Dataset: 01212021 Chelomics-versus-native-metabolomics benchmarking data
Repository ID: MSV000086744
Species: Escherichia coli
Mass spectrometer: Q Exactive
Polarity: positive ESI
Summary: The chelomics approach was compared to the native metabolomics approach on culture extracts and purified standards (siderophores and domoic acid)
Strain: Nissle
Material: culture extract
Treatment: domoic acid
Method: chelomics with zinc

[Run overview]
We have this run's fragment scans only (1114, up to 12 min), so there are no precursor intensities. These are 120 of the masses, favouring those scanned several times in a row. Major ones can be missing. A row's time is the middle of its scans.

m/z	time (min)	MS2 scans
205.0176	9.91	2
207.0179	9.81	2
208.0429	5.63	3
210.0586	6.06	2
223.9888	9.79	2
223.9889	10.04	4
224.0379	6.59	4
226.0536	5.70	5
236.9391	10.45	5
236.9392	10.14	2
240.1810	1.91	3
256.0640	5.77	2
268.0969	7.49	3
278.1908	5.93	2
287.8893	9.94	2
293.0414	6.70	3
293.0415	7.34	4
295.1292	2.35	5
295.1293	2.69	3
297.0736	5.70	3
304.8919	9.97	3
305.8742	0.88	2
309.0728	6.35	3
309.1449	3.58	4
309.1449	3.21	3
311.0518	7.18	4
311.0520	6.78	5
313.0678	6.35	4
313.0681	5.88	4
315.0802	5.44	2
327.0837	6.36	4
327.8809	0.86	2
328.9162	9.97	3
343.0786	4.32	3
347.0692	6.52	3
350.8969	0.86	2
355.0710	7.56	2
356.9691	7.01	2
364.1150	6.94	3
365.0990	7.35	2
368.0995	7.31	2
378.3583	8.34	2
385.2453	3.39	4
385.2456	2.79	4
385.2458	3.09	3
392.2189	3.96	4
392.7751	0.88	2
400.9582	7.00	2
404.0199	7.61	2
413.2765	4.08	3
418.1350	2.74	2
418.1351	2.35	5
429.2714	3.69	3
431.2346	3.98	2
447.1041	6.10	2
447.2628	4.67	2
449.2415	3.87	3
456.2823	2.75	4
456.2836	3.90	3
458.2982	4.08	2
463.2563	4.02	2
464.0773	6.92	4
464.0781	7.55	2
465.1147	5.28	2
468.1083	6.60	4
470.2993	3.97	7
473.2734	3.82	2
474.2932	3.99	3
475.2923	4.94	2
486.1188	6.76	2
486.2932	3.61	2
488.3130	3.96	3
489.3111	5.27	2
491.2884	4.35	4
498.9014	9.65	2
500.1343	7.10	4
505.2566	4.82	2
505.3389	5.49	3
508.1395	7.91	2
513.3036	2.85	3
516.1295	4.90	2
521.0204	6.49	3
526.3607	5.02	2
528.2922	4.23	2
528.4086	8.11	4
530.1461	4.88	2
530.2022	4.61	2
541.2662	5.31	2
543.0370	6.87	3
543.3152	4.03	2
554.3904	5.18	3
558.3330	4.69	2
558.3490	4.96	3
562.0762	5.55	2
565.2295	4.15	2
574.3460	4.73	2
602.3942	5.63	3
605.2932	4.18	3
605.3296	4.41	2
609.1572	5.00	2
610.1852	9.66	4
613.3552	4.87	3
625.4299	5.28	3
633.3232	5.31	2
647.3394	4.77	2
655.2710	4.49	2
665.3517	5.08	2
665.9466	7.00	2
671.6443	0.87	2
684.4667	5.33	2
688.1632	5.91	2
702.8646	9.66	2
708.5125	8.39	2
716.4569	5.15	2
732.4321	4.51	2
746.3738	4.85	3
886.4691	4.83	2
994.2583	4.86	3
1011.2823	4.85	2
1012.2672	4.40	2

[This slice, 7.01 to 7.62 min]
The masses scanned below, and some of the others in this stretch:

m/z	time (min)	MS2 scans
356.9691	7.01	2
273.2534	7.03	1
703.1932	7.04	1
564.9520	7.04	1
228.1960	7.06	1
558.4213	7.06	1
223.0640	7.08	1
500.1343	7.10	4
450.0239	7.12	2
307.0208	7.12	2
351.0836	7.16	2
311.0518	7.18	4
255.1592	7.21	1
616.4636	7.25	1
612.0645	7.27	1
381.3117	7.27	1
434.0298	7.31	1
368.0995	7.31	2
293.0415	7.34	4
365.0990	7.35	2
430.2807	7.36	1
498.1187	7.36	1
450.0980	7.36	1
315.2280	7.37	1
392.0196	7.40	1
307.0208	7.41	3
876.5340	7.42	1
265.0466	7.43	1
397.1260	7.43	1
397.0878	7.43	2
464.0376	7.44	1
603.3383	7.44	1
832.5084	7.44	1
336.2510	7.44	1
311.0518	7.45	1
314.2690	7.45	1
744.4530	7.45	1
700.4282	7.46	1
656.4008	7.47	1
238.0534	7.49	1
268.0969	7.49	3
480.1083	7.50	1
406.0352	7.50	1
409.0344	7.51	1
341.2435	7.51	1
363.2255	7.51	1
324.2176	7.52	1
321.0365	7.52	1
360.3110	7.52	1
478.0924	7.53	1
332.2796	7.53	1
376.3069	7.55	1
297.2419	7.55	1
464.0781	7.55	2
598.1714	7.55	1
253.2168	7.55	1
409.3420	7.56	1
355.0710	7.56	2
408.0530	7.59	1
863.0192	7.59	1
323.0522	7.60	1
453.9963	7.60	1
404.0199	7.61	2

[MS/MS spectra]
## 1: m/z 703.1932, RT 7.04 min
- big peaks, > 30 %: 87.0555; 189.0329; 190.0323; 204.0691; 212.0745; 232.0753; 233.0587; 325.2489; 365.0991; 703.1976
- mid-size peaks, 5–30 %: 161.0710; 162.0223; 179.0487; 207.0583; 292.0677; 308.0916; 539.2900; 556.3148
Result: Low-mass fragments fit 87.0555 C3H7N2O+. Formula: undetermined. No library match.

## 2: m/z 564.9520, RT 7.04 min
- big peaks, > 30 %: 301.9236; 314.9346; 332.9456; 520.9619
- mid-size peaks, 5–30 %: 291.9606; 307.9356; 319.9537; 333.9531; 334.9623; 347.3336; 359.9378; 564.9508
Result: Likely inorganic or metal-containing ion.

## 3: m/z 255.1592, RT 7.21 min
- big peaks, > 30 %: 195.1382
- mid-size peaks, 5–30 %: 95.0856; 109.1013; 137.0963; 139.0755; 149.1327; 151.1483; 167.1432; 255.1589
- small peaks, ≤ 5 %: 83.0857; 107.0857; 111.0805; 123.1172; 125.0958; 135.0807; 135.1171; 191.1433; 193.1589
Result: Composition C14H23O4+; not identified further.

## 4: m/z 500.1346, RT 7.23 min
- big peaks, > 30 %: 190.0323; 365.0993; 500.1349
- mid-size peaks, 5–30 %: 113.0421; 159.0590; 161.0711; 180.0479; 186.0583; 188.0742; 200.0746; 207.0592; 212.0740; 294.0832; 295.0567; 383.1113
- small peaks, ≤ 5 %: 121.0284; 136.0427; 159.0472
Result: Assigned ions: 365.0993 C17H21N2O3S2+, 190.0323 C10H8NOS+. Likely formula C21H29N3O5S3 ([M+H]+, ion C21H30N3O5S3+).

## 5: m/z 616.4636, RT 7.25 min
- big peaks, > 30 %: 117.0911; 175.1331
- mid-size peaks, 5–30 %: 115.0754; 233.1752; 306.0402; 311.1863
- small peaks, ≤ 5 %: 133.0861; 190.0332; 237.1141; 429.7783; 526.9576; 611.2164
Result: Assigned ions: 233.1752 C12H25O4+, 175.1331 C9H19O3+, 117.0911 C6H13O2+, 115.0754 C6H11O2+. [M+NH4]+ of C30H62O11: PPG (10), CC(O)COC(C)COC(C)COC(C)COC(C)COC(C)COC(C)COC(C)COC(C)COC(C)CO, or an isomer much like it. Likely class: Organooxygen compounds.
Ranked candidates for C30H62O11 [M+NH4]+: 0.46 PPG (10), CC(O)COC(C)COC(C)COC(C)COC(C)COC(C)COC(C)COC(C)COC(C)COC(C)CO | 0.10 CC(O)COC(C)COC(C)COC(C)COC(C)COCC(C)OCC(C)OCC(C)OCC(C)OCC(C)O | 0.44 other

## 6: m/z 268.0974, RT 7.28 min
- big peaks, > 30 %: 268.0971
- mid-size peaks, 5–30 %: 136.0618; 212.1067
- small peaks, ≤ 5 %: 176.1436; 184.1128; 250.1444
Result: Ion formula probably C16H14NO3+.

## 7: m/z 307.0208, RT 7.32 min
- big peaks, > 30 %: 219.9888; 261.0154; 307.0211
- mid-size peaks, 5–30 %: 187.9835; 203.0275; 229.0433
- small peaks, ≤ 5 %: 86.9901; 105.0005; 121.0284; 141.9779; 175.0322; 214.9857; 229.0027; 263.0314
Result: Losses from the precursor: CH2O2 to 261.0154. Peaks explained: 261.0154 C12H9N2OS2+, 219.9888 C10H6NOS2+, 203.0275 C10H7N2OS+, 187.9835 C6H6NO2S2+. [M+H]+ of C13H10N2O3S2; best candidate, uncertain: O=C(O)C1CSC(c2csc(-c3ccccc3O)n2)=N1. Likely class: Carboxylic acids and derivatives.
Ranked candidates for C13H10N2O3S2 [M+H]+: 0.55 O=C(O)C1CSC(c2csc(-c3ccccc3O)n2)=N1 | 0.06 C=COc1ccc2nc(C3=NC(C(=O)O)CS3)sc2c1 | 0.03 O=C(O)C1CSC(C=Cc2nc3ccc(O)cc3s2)=N1 | 0.36 other

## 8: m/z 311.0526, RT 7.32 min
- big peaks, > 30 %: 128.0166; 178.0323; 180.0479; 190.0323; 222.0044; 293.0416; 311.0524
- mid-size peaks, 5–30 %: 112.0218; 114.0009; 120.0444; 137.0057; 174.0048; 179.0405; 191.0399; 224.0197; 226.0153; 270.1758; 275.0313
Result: Losses from the precursor: H2O to 293.0416. [M+H]+ of C13H14N2O3S2; best candidate, uncertain: O=C(O)C1CSC(C2CSC(c3ccccc3O)=N2)N1.
Ranked candidates for C13H14N2O3S2 [M+H]+: 0.69 O=C(O)C1CSC(C2CSC(c3ccccc3O)=N2)N1 | 0.31 other

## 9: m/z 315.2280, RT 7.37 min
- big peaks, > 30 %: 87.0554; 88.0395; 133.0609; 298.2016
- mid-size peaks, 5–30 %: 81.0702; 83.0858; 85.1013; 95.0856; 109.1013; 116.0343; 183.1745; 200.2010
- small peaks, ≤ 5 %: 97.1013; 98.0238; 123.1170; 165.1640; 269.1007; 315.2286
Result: Likely formula C16H30N2O4 ([M+H]+, ion C16H31N2O4+). Likely class: Carboxylic acids and derivatives.

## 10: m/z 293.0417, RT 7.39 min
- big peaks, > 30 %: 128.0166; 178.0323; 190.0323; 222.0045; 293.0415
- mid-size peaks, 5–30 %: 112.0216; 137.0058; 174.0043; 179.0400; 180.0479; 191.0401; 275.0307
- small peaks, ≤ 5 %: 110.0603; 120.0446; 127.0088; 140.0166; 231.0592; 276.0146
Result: Assigned ions: 222.0045 C10H8NOS2+, 190.0323 C10H8NOS+, 180.0479 C9H10NOS+, 178.0323 C9H8NOS+, 137.0058 C7H5OS+, 128.0166 C5H6NOS+. Likely formula C13H12N2O2S2 ([M+H]+, ion C13H13N2O2S2+).
Ranked candidates for C13H12N2O2S2 [M+H]+: 0.15 O=CC1=CSC(C2CSC(c3ccccc3O)=N2)N1 (in silico) | 0.85 other

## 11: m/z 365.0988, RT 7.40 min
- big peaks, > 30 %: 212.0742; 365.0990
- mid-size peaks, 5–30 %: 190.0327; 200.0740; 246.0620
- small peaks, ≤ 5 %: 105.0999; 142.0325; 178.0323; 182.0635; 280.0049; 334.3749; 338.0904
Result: Fragment formulas: 246.0620 C10H16NO2S2+, 212.0742 C10H14NO2S+, 200.0740 C9H14NO2S+, 190.0327 C10H8NOS+, 182.0635 C9H12NOS+. Ion formula probably C17H21N2O3S2+.

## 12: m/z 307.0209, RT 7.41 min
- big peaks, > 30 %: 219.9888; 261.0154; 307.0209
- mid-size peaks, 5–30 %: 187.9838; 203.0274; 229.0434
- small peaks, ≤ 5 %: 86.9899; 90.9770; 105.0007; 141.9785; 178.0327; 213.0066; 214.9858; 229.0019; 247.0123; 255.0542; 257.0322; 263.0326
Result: Losses from the precursor: CH2O2 to 261.0154. Assigned product ions: 261.0154 C12H9N2OS2+, 219.9888 C10H6NOS2+, 203.0274 C10H7N2OS+, 187.9838 C6H6NO2S2+. [M+H]+ of C13H10N2O3S2; best candidate, uncertain: O=C(O)C1CSC(c2csc(-c3ccccc3O)n2)=N1.
Ranked candidates for C13H10N2O3S2 [M+H]+: 0.54 O=C(O)C1CSC(c2csc(-c3ccccc3O)n2)=N1 | 0.06 C=COc1ccc2nc(C3=NC(C(=O)O)CS3)sc2c1 | 0.03 O=C(O)C1CSC(C=Cc2nc3ccc(O)cc3s2)=N1 | 0.37 other

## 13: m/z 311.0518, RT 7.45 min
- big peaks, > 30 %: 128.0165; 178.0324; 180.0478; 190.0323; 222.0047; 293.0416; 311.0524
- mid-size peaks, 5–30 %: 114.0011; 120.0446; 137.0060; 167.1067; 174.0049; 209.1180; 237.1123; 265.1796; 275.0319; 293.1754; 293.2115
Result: Losses from the precursor: H2O to 293.0416. [M+H]+ of C13H14N2O3S2; best candidate, uncertain: O=C(O)C1CSC(C2CSC(c3ccccc3O)=N2)N1.
Ranked candidates for C13H14N2O3S2 [M+H]+: 0.68 O=C(O)C1CSC(C2CSC(c3ccccc3O)=N2)N1 | 0.32 other

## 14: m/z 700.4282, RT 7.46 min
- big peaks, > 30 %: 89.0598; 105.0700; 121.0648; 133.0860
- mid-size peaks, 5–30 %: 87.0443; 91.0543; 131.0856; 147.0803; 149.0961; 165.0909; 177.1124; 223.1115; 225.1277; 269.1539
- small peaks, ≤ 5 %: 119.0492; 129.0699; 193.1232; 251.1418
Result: Assigned product ions: 269.1539 C18H21O2+, 147.0803 C10H11O+, 133.0860 C6H13O3+, 121.0648 C8H9O+, 105.0700 C8H9+, 89.0598 C4H9O2+. Likely formula C36H58O12 ([M+NH4]+, ion C36H62NO12+).

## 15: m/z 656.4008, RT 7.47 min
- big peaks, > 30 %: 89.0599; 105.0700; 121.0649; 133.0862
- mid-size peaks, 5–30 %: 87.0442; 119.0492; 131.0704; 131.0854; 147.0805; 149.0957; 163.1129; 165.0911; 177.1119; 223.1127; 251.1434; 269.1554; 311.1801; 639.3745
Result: Likely formula C34H54O11 ([M+NH4]+, ion C34H58NO11+).
Ranked candidates for C34H54O11 [M+NH4]+: 0.08 CC(c1ccccc1)c1ccc(OCCOCCOCCOCCOCCOCCOCCOCCOCCOCCO)cc1 (in silico) | 0.03 CC(c1ccccc1)c1ccccc1OCCOCCOCCOCCOCCOCCOCCOCCOCCOCCO (in silico) | 0.89 other

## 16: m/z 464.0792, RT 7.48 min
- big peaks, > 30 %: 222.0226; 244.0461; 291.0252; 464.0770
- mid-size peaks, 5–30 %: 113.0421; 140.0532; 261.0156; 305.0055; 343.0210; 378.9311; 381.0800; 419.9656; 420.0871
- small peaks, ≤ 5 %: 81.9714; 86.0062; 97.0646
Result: Ion formula probably C20H22N3O4S3+. A better scan would help confirm this.

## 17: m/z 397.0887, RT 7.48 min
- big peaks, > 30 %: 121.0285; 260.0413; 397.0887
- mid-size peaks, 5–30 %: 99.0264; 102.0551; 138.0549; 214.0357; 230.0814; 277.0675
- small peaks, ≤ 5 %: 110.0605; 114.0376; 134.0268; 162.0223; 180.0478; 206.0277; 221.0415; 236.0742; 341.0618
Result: Low-mass fragments fit 138.0549 C7H8NO2+, 110.0605 C6H8NO+, 102.0551 C4H8NO2+. Formula candidates: C17H21N2O5S2+ 0.57. If right, neutral C17H20N2O5S2, [M+H]+. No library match.

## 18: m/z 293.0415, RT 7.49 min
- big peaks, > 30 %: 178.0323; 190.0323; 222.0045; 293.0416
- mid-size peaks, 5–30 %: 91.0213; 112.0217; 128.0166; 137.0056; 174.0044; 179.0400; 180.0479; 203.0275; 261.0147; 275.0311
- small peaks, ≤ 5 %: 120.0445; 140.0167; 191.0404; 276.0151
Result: Losses from the precursor: CH4O to 261.0147. Likely formula C13H12N2O2S2 ([M+H]+, ion C13H13N2O2S2+).
Ranked candidates for C13H12N2O2S2 [M+H]+: 0.15 O=CC1=CSC(C2CSC(c3ccccc3O)=N2)N1 (in silico) | 0.85 other

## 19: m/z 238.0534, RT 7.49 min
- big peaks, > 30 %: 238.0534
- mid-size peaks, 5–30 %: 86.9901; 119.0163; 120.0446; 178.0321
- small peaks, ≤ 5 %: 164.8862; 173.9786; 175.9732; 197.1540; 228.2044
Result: Likely formula C11H11NO3S ([M+H]+, ion C11H12NO3S+). Likely class: Carboxylic acids and derivatives.
Ranked candidates for C11H11NO3S [M+H]+: 0.46 COC(=O)C1CSC(c2ccccc2O)=N1 | 0.54 other

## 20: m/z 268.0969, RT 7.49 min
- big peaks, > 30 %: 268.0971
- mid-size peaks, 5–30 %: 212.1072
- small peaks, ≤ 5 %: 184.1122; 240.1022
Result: Composition C16H14NO3+; not identified further.

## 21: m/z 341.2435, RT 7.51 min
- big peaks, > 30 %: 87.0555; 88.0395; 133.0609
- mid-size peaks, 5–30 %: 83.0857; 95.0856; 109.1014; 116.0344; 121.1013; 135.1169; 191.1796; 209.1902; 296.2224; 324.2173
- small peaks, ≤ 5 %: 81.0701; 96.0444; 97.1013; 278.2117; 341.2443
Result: Likely formula C18H32N2O4 ([M+H]+, ion C18H33N2O4+). Likely class: Carboxylic acids and derivatives.

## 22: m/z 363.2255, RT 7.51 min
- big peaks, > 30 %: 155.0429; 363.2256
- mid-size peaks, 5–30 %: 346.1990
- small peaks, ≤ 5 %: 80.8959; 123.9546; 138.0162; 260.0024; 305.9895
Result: Comes out with scan 21, and together they fit one molecule, C18H32N2O4, as [M+H]+ there and [M+Na]+ here. Losses from the precursor: NH3 to 346.1990. Peaks explained: 346.1990 C18H29NNaO4+, 155.0429 C4H8N2NaO3+, 138.0162 C4H5NNaO3+. A weak lead: FA 14:1 amide of asparagine, C18H32N2O4, [M+Na]+.

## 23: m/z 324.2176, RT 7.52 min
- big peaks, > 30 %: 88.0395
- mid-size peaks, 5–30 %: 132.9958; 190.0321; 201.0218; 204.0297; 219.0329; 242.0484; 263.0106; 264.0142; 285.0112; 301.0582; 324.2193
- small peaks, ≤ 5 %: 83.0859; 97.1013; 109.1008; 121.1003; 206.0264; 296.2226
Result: Comes out with scan 21, and together they fit one molecule, C18H32N2O4, as [M+H]+ there and [M+H-NH3]+ here. So this ion is probably C18H30NO4+.

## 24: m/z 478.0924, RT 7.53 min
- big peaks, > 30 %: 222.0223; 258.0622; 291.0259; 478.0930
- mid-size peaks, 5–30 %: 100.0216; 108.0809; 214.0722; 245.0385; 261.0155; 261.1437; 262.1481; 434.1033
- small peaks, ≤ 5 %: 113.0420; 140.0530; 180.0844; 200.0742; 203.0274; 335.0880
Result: Fragment formulas: 291.0259 C13H11N2O2S2+, 258.0622 C11H16NO2S2+, 222.0223 C10H8NO3S+, 108.0809 C7H10N+. Likely formula C21H23N3O4S3 ([M+H]+, ion C21H24N3O4S3+).

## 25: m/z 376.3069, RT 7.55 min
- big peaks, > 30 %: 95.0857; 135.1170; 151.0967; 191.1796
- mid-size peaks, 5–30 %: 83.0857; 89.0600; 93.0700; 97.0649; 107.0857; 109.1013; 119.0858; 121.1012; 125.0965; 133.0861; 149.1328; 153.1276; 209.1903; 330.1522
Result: Likely formula C20H38O5 ([M+NH4]+, ion C20H42NO5+).

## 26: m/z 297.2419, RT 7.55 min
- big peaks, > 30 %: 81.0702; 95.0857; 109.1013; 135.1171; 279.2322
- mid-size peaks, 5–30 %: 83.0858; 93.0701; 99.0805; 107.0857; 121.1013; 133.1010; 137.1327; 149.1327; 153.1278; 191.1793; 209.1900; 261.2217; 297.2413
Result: Composition C18H33O3+; not identified further.

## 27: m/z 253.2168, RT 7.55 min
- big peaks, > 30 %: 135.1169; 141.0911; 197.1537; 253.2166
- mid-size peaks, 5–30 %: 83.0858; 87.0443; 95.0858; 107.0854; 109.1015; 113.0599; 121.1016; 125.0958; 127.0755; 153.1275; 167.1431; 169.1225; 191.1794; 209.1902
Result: Fragment formulas: 197.1537 C12H21O2+, 141.0911 C8H13O2+, 135.1169 C10H15+. Composition C16H29O2+; not identified further.

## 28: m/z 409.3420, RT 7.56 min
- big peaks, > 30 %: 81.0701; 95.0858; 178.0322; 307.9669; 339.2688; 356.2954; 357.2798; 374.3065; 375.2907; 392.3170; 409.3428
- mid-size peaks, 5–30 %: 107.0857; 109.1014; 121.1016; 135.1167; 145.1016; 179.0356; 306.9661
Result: Assigned ions: 392.3170 C24H42NO3+, 374.3065 C24H40NO2+, 356.2954 C24H38NO+. Ion formula probably C24H45N2O3+.

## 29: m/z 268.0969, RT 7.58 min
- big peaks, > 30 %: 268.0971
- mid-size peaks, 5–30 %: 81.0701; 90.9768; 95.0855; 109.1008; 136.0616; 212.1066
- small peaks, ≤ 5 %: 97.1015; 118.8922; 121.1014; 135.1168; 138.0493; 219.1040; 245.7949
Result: Composition C16H14NO3+; not identified further. A better scan would help confirm this.

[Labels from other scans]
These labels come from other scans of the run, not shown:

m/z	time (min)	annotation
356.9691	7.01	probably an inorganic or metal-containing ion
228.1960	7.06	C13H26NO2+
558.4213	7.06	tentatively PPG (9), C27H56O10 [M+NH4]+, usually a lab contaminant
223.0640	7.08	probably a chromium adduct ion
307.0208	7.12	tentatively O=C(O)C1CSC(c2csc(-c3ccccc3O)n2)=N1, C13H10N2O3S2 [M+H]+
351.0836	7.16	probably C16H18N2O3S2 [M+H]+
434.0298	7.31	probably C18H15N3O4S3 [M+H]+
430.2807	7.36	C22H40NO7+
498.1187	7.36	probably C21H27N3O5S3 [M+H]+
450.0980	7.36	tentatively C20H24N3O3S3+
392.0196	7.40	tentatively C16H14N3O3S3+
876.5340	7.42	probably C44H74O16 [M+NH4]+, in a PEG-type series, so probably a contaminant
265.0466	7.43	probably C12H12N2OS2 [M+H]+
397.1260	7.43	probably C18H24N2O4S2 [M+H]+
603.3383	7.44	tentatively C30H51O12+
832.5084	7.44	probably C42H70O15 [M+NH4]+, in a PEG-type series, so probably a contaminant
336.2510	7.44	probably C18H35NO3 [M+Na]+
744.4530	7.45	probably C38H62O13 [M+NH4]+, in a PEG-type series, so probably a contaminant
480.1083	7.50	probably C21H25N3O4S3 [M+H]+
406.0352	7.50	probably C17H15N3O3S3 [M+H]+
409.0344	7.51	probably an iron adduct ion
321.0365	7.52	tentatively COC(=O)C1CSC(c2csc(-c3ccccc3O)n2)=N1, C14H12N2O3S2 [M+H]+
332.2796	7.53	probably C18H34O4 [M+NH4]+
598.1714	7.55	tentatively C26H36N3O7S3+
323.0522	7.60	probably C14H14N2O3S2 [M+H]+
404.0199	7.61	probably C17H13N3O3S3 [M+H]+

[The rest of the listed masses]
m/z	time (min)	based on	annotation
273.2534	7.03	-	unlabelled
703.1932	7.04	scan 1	unlabelled
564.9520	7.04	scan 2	probably an inorganic or metal-containing ion
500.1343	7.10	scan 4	probably C21H29N3O5S3 [M+H]+
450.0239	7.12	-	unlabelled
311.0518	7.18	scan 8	tentatively O=C(O)C1CSC(C2CSC(c3ccccc3O)=N2)N1, C13H14N2O3S2 [M+H]+
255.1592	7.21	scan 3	C14H23O4+
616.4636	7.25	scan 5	PPG (10) or an isomer, C30H62O11 [M+NH4]+, usually a lab contaminant
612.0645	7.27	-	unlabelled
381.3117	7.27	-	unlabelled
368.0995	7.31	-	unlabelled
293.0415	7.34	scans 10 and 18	probably C13H12N2O2S2 [M+H]+
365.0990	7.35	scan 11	tentatively C17H21N2O3S2+
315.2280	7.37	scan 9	probably C16H30N2O4 [M+H]+
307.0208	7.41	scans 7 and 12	tentatively O=C(O)C1CSC(c2csc(-c3ccccc3O)n2)=N1, C13H10N2O3S2 [M+H]+
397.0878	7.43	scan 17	unlabelled
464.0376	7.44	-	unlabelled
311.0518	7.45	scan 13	tentatively O=C(O)C1CSC(C2CSC(c3ccccc3O)=N2)N1, C13H14N2O3S2 [M+H]+
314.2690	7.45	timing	probably [M+H]+ of the molecule that gives 336.2510 (C18H35NO3)
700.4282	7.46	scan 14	probably C36H58O12 [M+NH4]+, in a PEG-type series, so probably a contaminant
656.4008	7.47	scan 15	probably C34H54O11 [M+NH4]+, in a PEG-type series, so probably a contaminant
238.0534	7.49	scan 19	probably C11H11NO3S [M+H]+
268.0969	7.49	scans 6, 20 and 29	tentatively C16H14NO3+
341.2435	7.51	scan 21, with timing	probably [M+H]+ of the molecule that gives 363.2255 (tentatively FA 14:1 amide of asparagine)
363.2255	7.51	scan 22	tentatively FA 14:1 amide of asparagine, C18H32N2O4 [M+Na]+
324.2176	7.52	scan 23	probably C18H29NO4 [M+H]+
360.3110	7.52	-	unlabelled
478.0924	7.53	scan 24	probably C21H23N3O4S3 [M+H]+
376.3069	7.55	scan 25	probably C20H38O5 [M+NH4]+
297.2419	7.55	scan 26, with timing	probably [M+H-H2O]+ of the molecule that gives 332.2796 (C18H34O4)
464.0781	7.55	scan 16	tentatively C20H22N3O4S3+
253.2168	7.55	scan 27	C16H29O2+
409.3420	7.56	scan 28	tentatively C24H45N2O3+
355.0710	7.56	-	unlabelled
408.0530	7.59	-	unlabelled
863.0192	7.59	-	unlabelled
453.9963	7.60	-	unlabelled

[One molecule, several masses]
- At 7.44 min, 2 masses probably come from one molecule, C18H35NO3: 336.2510 [M+Na]+ and 314.2690 [M+H]+.
- At 7.51 min, 2 masses probably come from one molecule, tentatively FA 14:1 amide of asparagine (C18H32N2O4): 363.2255 [M+Na]+ and 341.2435 [M+H]+.
- At 7.53 min, 2 masses probably come from one molecule, C18H34O4: 332.2796 [M+NH4]+ and 297.2419 [M+H-H2O]+.